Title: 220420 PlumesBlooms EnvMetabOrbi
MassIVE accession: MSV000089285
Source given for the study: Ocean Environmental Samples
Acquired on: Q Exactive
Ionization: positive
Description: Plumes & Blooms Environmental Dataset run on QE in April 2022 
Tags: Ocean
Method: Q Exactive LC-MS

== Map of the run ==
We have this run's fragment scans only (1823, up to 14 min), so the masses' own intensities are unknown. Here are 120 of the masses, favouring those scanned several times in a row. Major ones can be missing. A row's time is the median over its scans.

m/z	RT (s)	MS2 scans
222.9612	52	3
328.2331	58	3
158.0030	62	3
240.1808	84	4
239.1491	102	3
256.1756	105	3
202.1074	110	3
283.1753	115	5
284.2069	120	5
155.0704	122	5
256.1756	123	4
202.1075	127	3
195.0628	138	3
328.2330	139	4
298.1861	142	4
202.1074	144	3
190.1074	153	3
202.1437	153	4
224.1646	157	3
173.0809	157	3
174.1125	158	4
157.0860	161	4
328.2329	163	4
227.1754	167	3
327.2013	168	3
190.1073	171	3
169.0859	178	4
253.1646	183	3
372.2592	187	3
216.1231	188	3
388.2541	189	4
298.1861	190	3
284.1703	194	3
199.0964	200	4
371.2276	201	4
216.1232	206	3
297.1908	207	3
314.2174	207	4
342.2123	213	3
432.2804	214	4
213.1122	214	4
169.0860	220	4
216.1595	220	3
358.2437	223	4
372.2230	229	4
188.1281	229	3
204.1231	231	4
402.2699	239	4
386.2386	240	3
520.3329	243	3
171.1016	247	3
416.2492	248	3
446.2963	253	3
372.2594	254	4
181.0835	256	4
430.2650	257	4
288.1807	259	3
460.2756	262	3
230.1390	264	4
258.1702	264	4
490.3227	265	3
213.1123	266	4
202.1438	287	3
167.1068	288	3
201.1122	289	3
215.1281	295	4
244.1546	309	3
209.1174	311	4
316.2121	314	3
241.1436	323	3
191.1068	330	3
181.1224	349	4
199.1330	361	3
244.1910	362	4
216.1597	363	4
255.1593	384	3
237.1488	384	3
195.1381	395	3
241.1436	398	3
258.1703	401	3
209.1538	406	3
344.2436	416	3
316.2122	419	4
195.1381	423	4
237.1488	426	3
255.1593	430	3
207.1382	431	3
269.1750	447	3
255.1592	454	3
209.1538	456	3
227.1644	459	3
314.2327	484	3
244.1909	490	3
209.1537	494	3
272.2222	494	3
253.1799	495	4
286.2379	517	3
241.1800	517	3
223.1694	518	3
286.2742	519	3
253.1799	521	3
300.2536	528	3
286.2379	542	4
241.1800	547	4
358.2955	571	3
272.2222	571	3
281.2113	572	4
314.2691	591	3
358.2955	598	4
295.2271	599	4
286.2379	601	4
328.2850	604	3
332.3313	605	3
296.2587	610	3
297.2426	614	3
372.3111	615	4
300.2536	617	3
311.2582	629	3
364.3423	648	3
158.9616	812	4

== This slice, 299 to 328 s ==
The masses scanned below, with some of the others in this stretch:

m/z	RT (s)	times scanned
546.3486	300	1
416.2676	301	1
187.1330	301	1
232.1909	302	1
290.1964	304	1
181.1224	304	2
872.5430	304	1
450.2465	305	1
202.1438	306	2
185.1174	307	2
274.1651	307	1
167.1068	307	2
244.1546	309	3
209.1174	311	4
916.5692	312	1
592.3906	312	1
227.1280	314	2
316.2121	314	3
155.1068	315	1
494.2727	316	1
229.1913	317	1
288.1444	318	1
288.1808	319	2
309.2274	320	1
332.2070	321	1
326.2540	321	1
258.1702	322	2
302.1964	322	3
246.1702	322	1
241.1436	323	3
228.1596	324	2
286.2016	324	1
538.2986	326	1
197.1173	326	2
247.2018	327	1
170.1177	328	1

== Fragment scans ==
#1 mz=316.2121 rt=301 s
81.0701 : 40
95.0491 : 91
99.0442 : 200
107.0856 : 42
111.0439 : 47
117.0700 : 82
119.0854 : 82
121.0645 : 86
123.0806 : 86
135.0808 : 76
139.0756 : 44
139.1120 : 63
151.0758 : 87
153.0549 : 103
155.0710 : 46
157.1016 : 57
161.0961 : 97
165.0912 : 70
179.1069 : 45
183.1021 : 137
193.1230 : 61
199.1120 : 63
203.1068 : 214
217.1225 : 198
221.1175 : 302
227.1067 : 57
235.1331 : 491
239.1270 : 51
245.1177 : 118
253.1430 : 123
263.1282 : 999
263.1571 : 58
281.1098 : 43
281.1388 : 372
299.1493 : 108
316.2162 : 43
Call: Best ion formula, uncertain: C16H30NO5+. This scan alone may not settle the call.
Structure candidates for C16H26O5 [M+NH4]+, most likely first:
  Artemether, COC1OC2OC3(C)CCC4C(C)CCC(C1C)C24OO3, p=0.17
  other, p=0.83
Fragment ions:
  253.1430 = C14H21O4+
  235.1331 = C14H19O3+
  221.1175 = C13H17O3+
  217.1225 = C14H17O2+
  203.1068 = C13H15O2+
  199.1120 = C14H15O+
  183.1021 = C10H15O3+
  165.0912 = C10H13O2+
  161.0961 = C11H13O+
  157.1016 = C12H13+
  155.0710 = C8H11O3+
  153.0549 = C8H9O3+
  151.0758 = C9H11O2+
  139.1120 = C9H15O+
  139.0756 = C8H11O2+
  135.0808 = C9H11O+
  123.0806 = C8H11O+
  121.0645 = C8H9O+
  119.0854 = C9H11+
  117.0700 = C9H9+
  111.0439 = C6H7O2+
  107.0856 = C8H11+
  99.0442 = C5H7O2+
  95.0491 = C6H7O+

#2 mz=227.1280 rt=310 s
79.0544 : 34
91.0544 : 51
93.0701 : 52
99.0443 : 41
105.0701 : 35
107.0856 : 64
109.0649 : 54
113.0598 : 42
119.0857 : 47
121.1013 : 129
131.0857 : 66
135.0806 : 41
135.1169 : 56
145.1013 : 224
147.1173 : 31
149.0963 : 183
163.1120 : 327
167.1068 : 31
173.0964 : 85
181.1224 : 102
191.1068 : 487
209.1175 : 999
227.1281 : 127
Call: Composition C12H19O4+; not identified further.
Fragment ions:
  227.1281 = C12H19O4+ (precursor)
  209.1175 = C12H17O3+
  191.1068 = C12H15O2+
  181.1224 = C11H17O2+
  173.0964 = C12H13O+
  163.1120 = C11H15O+
  149.0963 = C10H13O+
  145.1013 = C11H13+
  135.1169 = C10H15+
  135.0806 = C9H11O+
  131.0857 = C10H11+
  119.0857 = C9H11+
  113.0598 = C6H9O2+
  109.0649 = C7H9O+
  107.0856 = C8H11+
  99.0443 = C5H7O2+
  93.0701 = C7H9+
  91.0544 = C7H7+

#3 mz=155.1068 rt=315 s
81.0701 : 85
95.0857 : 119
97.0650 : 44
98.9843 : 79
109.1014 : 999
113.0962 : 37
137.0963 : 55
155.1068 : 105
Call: Likely formula C9H14O2 ([M+H]+, ion C9H15O2+).
Structure candidates for C9H14O2 [M+H]+, most likely first:
  2-nonen-4-olide, CCCCCC1C=CC(=O)O1, p=0.43
  2-butan-2-yl-2,3-dihydropyran-6-one, CCC(C)C1CC=CC(=O)O1, p=0.05
  2-butyl-3-methyl-2H-furan-5-one, CCCCC1OC(=O)C=C1C, p=0.03
  other, p=0.49
Fragment ions:
  155.1068 = C9H15O2+ (precursor)
  137.0963 = C9H13O+
  109.1014 = C8H13+
  97.0650 = C6H9O+
  95.0857 = C7H11+
  81.0701 = C6H9+

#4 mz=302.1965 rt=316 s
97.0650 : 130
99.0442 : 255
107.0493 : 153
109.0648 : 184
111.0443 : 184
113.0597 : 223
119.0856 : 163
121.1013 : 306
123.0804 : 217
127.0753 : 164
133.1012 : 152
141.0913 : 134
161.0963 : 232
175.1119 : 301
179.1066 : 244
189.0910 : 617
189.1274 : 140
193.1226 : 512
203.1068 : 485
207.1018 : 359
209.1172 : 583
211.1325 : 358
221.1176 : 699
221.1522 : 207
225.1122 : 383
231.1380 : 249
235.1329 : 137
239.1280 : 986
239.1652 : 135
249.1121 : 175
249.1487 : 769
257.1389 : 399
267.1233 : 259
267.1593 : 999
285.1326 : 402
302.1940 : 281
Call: Likely formula C15H24O5 ([M+NH4]+, ion C15H28NO5+).
Fragment ions:
  302.1940 = C15H28NO5+ (precursor)
  267.1593 = C15H23O4+
  257.1389 = C13H21O5+
  249.1487 = C15H21O3+
  239.1652 = C14H23O3+
  239.1280 = C13H19O4+
  235.1329 = C14H19O3+
  231.1380 = C15H19O2+
  225.1122 = C12H17O4+
  221.1176 = C13H17O3+
  211.1325 = C12H19O3+
  209.1172 = C12H17O3+
  207.1018 = C12H15O3+
  203.1068 = C13H15O2+
  193.1226 = C12H17O2+
  189.1274 = C13H17O+
  189.0910 = C12H13O2+
  175.1119 = C12H15O+
  161.0963 = C11H13O+
  141.0913 = C8H13O2+
  127.0753 = C7H11O2+
  123.0804 = C8H11O+
  119.0856 = C9H11+
  113.0597 = C6H9O2+
  111.0443 = C6H7O2+
  109.0648 = C7H9O+
  107.0493 = C7H7O+
  99.0442 = C5H7O2+
  97.0650 = C6H9O+

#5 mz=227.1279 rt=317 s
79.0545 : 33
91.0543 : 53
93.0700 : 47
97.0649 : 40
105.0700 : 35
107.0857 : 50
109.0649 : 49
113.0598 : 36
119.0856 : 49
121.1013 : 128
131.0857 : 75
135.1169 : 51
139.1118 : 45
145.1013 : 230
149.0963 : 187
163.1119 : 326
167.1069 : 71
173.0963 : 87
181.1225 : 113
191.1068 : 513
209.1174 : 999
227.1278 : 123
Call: Composition C12H19O4+; not identified further.
Fragment ions:
  227.1278 = C12H19O4+ (precursor)
  209.1174 = C12H17O3+
  191.1068 = C12H15O2+
  181.1225 = C11H17O2+
  173.0963 = C12H13O+
  167.1069 = C10H15O2+
  163.1119 = C11H15O+
  149.0963 = C10H13O+
  145.1013 = C11H13+
  139.1118 = C9H15O+
  135.1169 = C10H15+
  131.0857 = C10H11+
  119.0856 = C9H11+
  109.0649 = C7H9O+
  107.0857 = C8H11+
  97.0649 = C6H9O+
  93.0700 = C7H9+
  91.0543 = C7H7+

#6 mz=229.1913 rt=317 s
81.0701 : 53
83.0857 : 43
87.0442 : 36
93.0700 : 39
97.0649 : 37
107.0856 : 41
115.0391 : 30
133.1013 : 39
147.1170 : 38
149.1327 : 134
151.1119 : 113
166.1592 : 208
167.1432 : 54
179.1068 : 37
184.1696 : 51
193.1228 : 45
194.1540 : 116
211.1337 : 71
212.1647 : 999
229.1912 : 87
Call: Composition C12H25N2O2+; not identified further.
Structure candidates for C12H24N2O2 [M+H]+, most likely first:
  Dodecanediamide, NC(=O)CCCCCCCCCCC(N)=O, p=0.36
  other, p=0.64
Fragment ions:
  229.1912 = C12H25N2O2+ (precursor)
  212.1647 = C12H22NO2+
  194.1540 = C12H20NO+
  184.1696 = C11H22NO+
  167.1432 = C11H19O+
  166.1592 = C11H20N+
  151.1119 = C10H15O+
  149.1327 = C11H17+
  107.0856 = C8H11+
  83.0857 = C6H11+
  81.0701 = C6H9+

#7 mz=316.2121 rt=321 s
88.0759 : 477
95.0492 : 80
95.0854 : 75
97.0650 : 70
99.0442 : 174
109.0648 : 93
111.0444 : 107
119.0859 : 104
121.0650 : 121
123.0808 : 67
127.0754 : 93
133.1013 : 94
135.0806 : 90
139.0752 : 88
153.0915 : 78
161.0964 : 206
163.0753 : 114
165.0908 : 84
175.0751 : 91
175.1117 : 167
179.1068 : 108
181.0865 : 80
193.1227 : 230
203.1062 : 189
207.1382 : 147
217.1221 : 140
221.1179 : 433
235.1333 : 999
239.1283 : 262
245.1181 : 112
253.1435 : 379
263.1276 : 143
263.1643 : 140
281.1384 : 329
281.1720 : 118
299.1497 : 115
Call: Composition C16H30NO5+; not identified further.
Fragment ions:
  263.1643 = C16H23O3+
  253.1435 = C14H21O4+
  239.1283 = C13H19O4+
  235.1333 = C14H19O3+
  221.1179 = C13H17O3+
  217.1221 = C14H17O2+
  207.1382 = C13H19O2+
  203.1062 = C13H15O2+
  165.0908 = C10H13O2+
  163.0753 = C10H11O2+
  161.0964 = C11H13O+
  153.0915 = C9H13O2+
  139.0752 = C8H11O2+
  135.0806 = C9H11O+
  127.0754 = C7H11O2+
  123.0808 = C8H11O+
  121.0650 = C8H9O+
  119.0859 = C9H11+
  111.0444 = C6H7O2+
  109.0648 = C7H9O+
  99.0442 = C5H7O2+
  97.0650 = C6H9O+
  95.0854 = C7H11+
  95.0492 = C6H7O+

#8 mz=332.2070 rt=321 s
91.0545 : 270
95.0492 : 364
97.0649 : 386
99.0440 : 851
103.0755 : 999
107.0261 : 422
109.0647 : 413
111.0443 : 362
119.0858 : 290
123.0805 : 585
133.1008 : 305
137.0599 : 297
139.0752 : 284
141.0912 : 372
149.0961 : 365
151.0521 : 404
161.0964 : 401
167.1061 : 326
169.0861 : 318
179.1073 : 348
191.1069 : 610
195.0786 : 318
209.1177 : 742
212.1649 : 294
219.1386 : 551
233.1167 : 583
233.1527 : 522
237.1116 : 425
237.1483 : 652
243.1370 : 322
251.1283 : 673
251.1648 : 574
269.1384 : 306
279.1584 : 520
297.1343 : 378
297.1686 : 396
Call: By mass alone: 169.0861 C9H13O3+, 141.0912 C8H13O2+, 123.0805 C8H11O+, 119.0858 C9H11+, 111.0443 C6H7O2+, 109.0647 C7H9O+, 103.0755 C5H11O2+, 99.0440 C5H7O2+, 97.0649 C6H9O+, 95.0492 C6H7O+, 91.0545 C7H7+. Possible markers: 91.0545 (benzyl or tropylium). Candidate ion formulas, none certain: C16H30NO6+, score 0.33. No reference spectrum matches.

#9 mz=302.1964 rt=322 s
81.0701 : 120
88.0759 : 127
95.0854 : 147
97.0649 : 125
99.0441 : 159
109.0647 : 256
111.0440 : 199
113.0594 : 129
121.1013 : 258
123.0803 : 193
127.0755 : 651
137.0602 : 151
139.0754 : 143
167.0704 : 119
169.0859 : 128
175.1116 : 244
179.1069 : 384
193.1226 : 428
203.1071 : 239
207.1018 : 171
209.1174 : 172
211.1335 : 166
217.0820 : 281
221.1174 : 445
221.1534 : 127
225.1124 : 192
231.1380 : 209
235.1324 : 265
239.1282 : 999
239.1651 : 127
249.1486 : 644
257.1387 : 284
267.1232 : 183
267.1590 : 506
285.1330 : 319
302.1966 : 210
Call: Likely formula C15H24O5 ([M+NH4]+, ion C15H28NO5+).
Structure candidates for C15H24O5 [M+NH4]+, most likely first:
  Dihydroartemisinin, CC1CCC2C(C)C(O)OC3OC4(C)CCC1C32OO4, p=0.12
  other, p=0.88
Fragment ions:
  302.1966 = C15H28NO5+ (precursor)
  267.1590 = C15H23O4+
  257.1387 = C13H21O5+
  249.1486 = C15H21O3+
  239.1651 = C14H23O3+
  239.1282 = C13H19O4+
  235.1324 = C14H19O3+
  231.1380 = C15H19O2+
  225.1124 = C12H17O4+
  221.1534 = C14H21O2+
  221.1174 = C13H17O3+
  211.1335 = C12H19O3+
  209.1174 = C12H17O3+
  207.1018 = C12H15O3+
  203.1071 = C13H15O2+
  193.1226 = C12H17O2+
  175.1116 = C12H15O+
  169.0859 = C9H13O3+
  139.0754 = C8H11O2+
  137.0602 = C8H9O2+
  127.0755 = C7H11O2+
  123.0803 = C8H11O+
  113.0594 = C6H9O2+
  111.0440 = C6H7O2+
  109.0647 = C7H9O+
  99.0441 = C5H7O2+
  97.0649 = C6H9O+
  95.0854 = C7H11+
  81.0701 = C6H9+

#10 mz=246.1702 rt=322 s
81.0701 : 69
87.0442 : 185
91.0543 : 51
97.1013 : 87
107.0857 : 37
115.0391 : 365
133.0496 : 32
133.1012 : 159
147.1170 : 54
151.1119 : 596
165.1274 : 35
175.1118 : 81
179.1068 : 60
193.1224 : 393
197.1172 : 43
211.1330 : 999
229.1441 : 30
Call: Composition C12H24NO4+; not identified further.
Fragment ions:
  211.1330 = C12H19O3+
  197.1172 = C11H17O3+
  193.1224 = C12H17O2+
  179.1068 = C11H15O2+
  175.1118 = C12H15O+
  151.1119 = C10H15O+
  147.1170 = C11H15+
  115.0391 = C5H7O3+
  97.1013 = C7H13+
  91.0543 = C7H7+
  87.0442 = C4H7O2+
  81.0701 = C6H9+

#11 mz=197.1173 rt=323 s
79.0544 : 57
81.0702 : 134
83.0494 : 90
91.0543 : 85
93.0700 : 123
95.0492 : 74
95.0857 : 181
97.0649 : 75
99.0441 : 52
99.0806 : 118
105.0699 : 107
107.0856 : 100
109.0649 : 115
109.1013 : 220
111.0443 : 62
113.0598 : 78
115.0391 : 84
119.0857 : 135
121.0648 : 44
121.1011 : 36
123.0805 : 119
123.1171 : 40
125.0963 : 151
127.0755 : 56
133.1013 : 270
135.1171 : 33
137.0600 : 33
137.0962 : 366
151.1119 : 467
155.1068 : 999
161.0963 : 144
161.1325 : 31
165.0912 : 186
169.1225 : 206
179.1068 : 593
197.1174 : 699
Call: Composition C11H17O3+; not identified further.
Fragment ions:
  197.1174 = C11H17O3+ (precursor)
  179.1068 = C11H15O2+
  169.1225 = C10H17O2+
  165.0912 = C10H13O2+
  161.0963 = C11H13O+
  155.1068 = C9H15O2+
  151.1119 = C10H15O+
  137.0962 = C9H13O+
  127.0755 = C7H11O2+
  125.0963 = C8H13O+
  123.0805 = C8H11O+
  121.0648 = C8H9O+
  119.0857 = C9H11+
  115.0391 = C5H7O3+
  113.0598 = C6H9O2+
  111.0443 = C6H7O2+
  109.1013 = C8H13+
  109.0649 = C7H9O+
  107.0856 = C8H11+
  105.0699 = C8H9+
  99.0806 = C6H11O+
  99.0441 = C5H7O2+
  97.0649 = C6H9O+
  95.0857 = C7H11+
  95.0492 = C6H7O+
  93.0700 = C7H9+
  91.0543 = C7H7+
  83.0494 = C5H7O+
  81.0702 = C6H9+
  79.0544 = C6H7+

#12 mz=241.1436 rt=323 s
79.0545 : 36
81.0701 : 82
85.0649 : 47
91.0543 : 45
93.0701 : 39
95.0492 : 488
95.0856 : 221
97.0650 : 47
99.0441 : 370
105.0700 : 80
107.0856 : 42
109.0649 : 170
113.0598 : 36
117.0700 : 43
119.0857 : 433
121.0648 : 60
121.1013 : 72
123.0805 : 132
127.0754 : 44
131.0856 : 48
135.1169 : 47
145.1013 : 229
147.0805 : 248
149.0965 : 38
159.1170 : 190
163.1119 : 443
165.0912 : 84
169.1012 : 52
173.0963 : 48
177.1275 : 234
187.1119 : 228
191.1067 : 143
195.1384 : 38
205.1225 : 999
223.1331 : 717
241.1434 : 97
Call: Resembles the [M+H]+ spectrum of 5,8-Dihydroxy-3,5,8-trimethyl-4a,5,6,7,7a,8,9,9a-octahydroazuleno[6,5-b]furan-2(4H)-one (CC1=C2CC3C(CCC3(C)O)C(C)(O)CC2OC1=O, m/z 267.1591); the precursor differs by -C2H2. 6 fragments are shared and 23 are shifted. So [M+H]+ of C13H20O4. The link is tentative.
Fragment ions:
  241.1434 = C13H21O4+ (precursor)
  223.1331 = C13H19O3+
  205.1225 = C13H17O2+
  191.1067 = C12H15O2+
  187.1119 = C13H15O+
  177.1275 = C12H17O+
  173.0963 = C12H13O+
  169.1012 = C13H13+
  165.0912 = C10H13O2+
  163.1119 = C11H15O+
  159.1170 = C12H15+
  149.0965 = C10H13O+
  147.0805 = C10H11O+
  145.1013 = C11H13+
  135.1169 = C10H15+
  131.0856 = C10H11+
  123.0805 = C8H11O+
  121.0648 = C8H9O+
  119.0857 = C9H11+
  117.0700 = C9H9+
  107.0856 = C8H11+
  105.0700 = C8H9+
  99.0441 = C5H7O2+
  97.0650 = C6H9O+
  95.0856 = C7H11+
  93.0701 = C7H9+
  85.0649 = C5H9O+
  81.0701 = C6H9+
  79.0545 = C6H7+

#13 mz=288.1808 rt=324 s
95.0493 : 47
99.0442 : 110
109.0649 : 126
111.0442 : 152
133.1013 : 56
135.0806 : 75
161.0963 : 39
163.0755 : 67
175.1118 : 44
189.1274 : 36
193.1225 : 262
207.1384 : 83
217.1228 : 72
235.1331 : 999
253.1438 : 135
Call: Composition C14H26NO5+; not identified further.
Fragment ions:
  253.1438 = C14H21O4+
  235.1331 = C14H19O3+
  217.1228 = C14H17O2+
  207.1384 = C13H19O2+
  193.1225 = C12H17O2+
  175.1118 = C12H15O+
  135.0806 = C9H11O+
  111.0442 = C6H7O2+
  109.0649 = C7H9O+
  99.0442 = C5H7O2+
  95.0493 = C6H7O+

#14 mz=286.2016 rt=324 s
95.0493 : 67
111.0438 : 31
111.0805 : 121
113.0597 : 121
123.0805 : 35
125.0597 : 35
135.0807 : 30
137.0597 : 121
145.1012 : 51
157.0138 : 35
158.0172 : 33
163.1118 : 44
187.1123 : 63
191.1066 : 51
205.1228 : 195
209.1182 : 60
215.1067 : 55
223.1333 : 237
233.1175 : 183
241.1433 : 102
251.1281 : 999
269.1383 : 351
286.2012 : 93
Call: Best ion formula, uncertain: C15H28NO4+. Some main peaks are unassigned, so the spectrum may be mixed.

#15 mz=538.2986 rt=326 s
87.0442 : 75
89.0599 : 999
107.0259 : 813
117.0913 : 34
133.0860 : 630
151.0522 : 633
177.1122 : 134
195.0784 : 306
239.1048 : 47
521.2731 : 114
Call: Likely formula C22H45ClO11 ([M+NH4]+, ion C22H49ClNO11+). Likely class: Organooxygen compounds.
Structure candidates for C22H45ClO11 [M+NH4]+, most likely first:
  OCCOCCOCCOCCOCCOCCOCCOCCOCCOCCOCCCl, p=0.46
  other, p=0.54
Fragment ions:
  521.2731 = C22H46ClO11+
  239.1048 = C10H20ClO4+
  195.0784 = C8H16ClO3+
  177.1122 = C8H17O4+
  151.0522 = C6H12ClO2+
  107.0259 = C4H8ClO+
  89.0599 = C4H9O2+
  87.0442 = C4H7O2+

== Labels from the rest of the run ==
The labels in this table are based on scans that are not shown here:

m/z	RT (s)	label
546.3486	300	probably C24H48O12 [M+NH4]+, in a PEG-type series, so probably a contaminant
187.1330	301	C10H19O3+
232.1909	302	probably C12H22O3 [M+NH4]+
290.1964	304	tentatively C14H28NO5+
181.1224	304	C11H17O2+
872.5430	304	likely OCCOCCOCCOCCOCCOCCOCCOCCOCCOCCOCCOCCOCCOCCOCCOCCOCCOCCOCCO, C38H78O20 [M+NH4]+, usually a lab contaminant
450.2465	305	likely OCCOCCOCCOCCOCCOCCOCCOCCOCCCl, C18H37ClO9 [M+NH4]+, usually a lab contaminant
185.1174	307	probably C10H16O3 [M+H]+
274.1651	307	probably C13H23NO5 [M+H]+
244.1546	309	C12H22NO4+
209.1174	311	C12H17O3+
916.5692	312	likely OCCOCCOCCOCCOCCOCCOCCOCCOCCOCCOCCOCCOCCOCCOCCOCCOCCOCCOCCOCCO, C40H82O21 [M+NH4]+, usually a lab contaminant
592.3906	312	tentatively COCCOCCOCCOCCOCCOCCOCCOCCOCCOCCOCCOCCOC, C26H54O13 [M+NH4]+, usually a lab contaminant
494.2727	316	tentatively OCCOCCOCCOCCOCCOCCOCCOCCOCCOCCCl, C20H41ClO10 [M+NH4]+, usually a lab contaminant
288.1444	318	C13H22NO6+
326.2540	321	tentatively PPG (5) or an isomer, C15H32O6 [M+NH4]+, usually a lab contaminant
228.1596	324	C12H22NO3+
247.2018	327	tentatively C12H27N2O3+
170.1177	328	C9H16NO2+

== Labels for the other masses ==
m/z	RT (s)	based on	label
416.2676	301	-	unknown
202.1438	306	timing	probably [M+NH4]+ of the molecule that gives 185.1174 (C10H16O3)
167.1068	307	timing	probably [M+H-H2O]+ of the molecule that gives 185.1174 (C10H16O3)
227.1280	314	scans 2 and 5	C12H19O4+
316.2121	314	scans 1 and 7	tentatively C16H30NO5+
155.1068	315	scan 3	probably C9H14O2 [M+H]+
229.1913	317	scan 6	C12H25N2O2+
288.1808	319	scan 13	C14H26NO5+
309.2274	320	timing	probably [M+H]+ of the molecule that gives 326.2540 (tentatively PPG (5) or an isomer), usually a lab contaminant
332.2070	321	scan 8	unknown
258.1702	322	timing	probably [M+NH4]+ of the molecule that gives 241.1436 (C13H20O4)
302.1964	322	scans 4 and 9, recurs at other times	probably C15H24O5 [M+NH4]+ (perhaps background, or a peak's tail)
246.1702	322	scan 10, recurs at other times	C12H24NO4+ (perhaps background, or a peak's tail)
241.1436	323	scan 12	probably C13H20O4 [M+H]+
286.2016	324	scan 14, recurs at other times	tentatively C15H28NO4+ (the spectrum may be mixed) (perhaps background, or a peak's tail)
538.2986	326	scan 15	probably C22H45ClO11 [M+NH4]+, in a PEG-type series, so probably a contaminant
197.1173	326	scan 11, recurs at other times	C11H17O3+ (perhaps background, or a peak's tail)

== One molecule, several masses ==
- At 307 s, 3 masses probably come from one molecule, C10H16O3: 185.1174 [M+H]+, 202.1438 [M+NH4]+ and 167.1068 [M+H-H2O]+.
- At 321 s, 2 masses probably come from one molecule, tentatively PPG (5) or an isomer (C15H32O6), usually a lab contaminant: 326.2540 [M+NH4]+ and 309.2274 [M+H]+.
- At 323 s, 2 masses probably come from one molecule, C13H20O4: 241.1436 [M+H]+ and 258.1702 [M+NH4]+.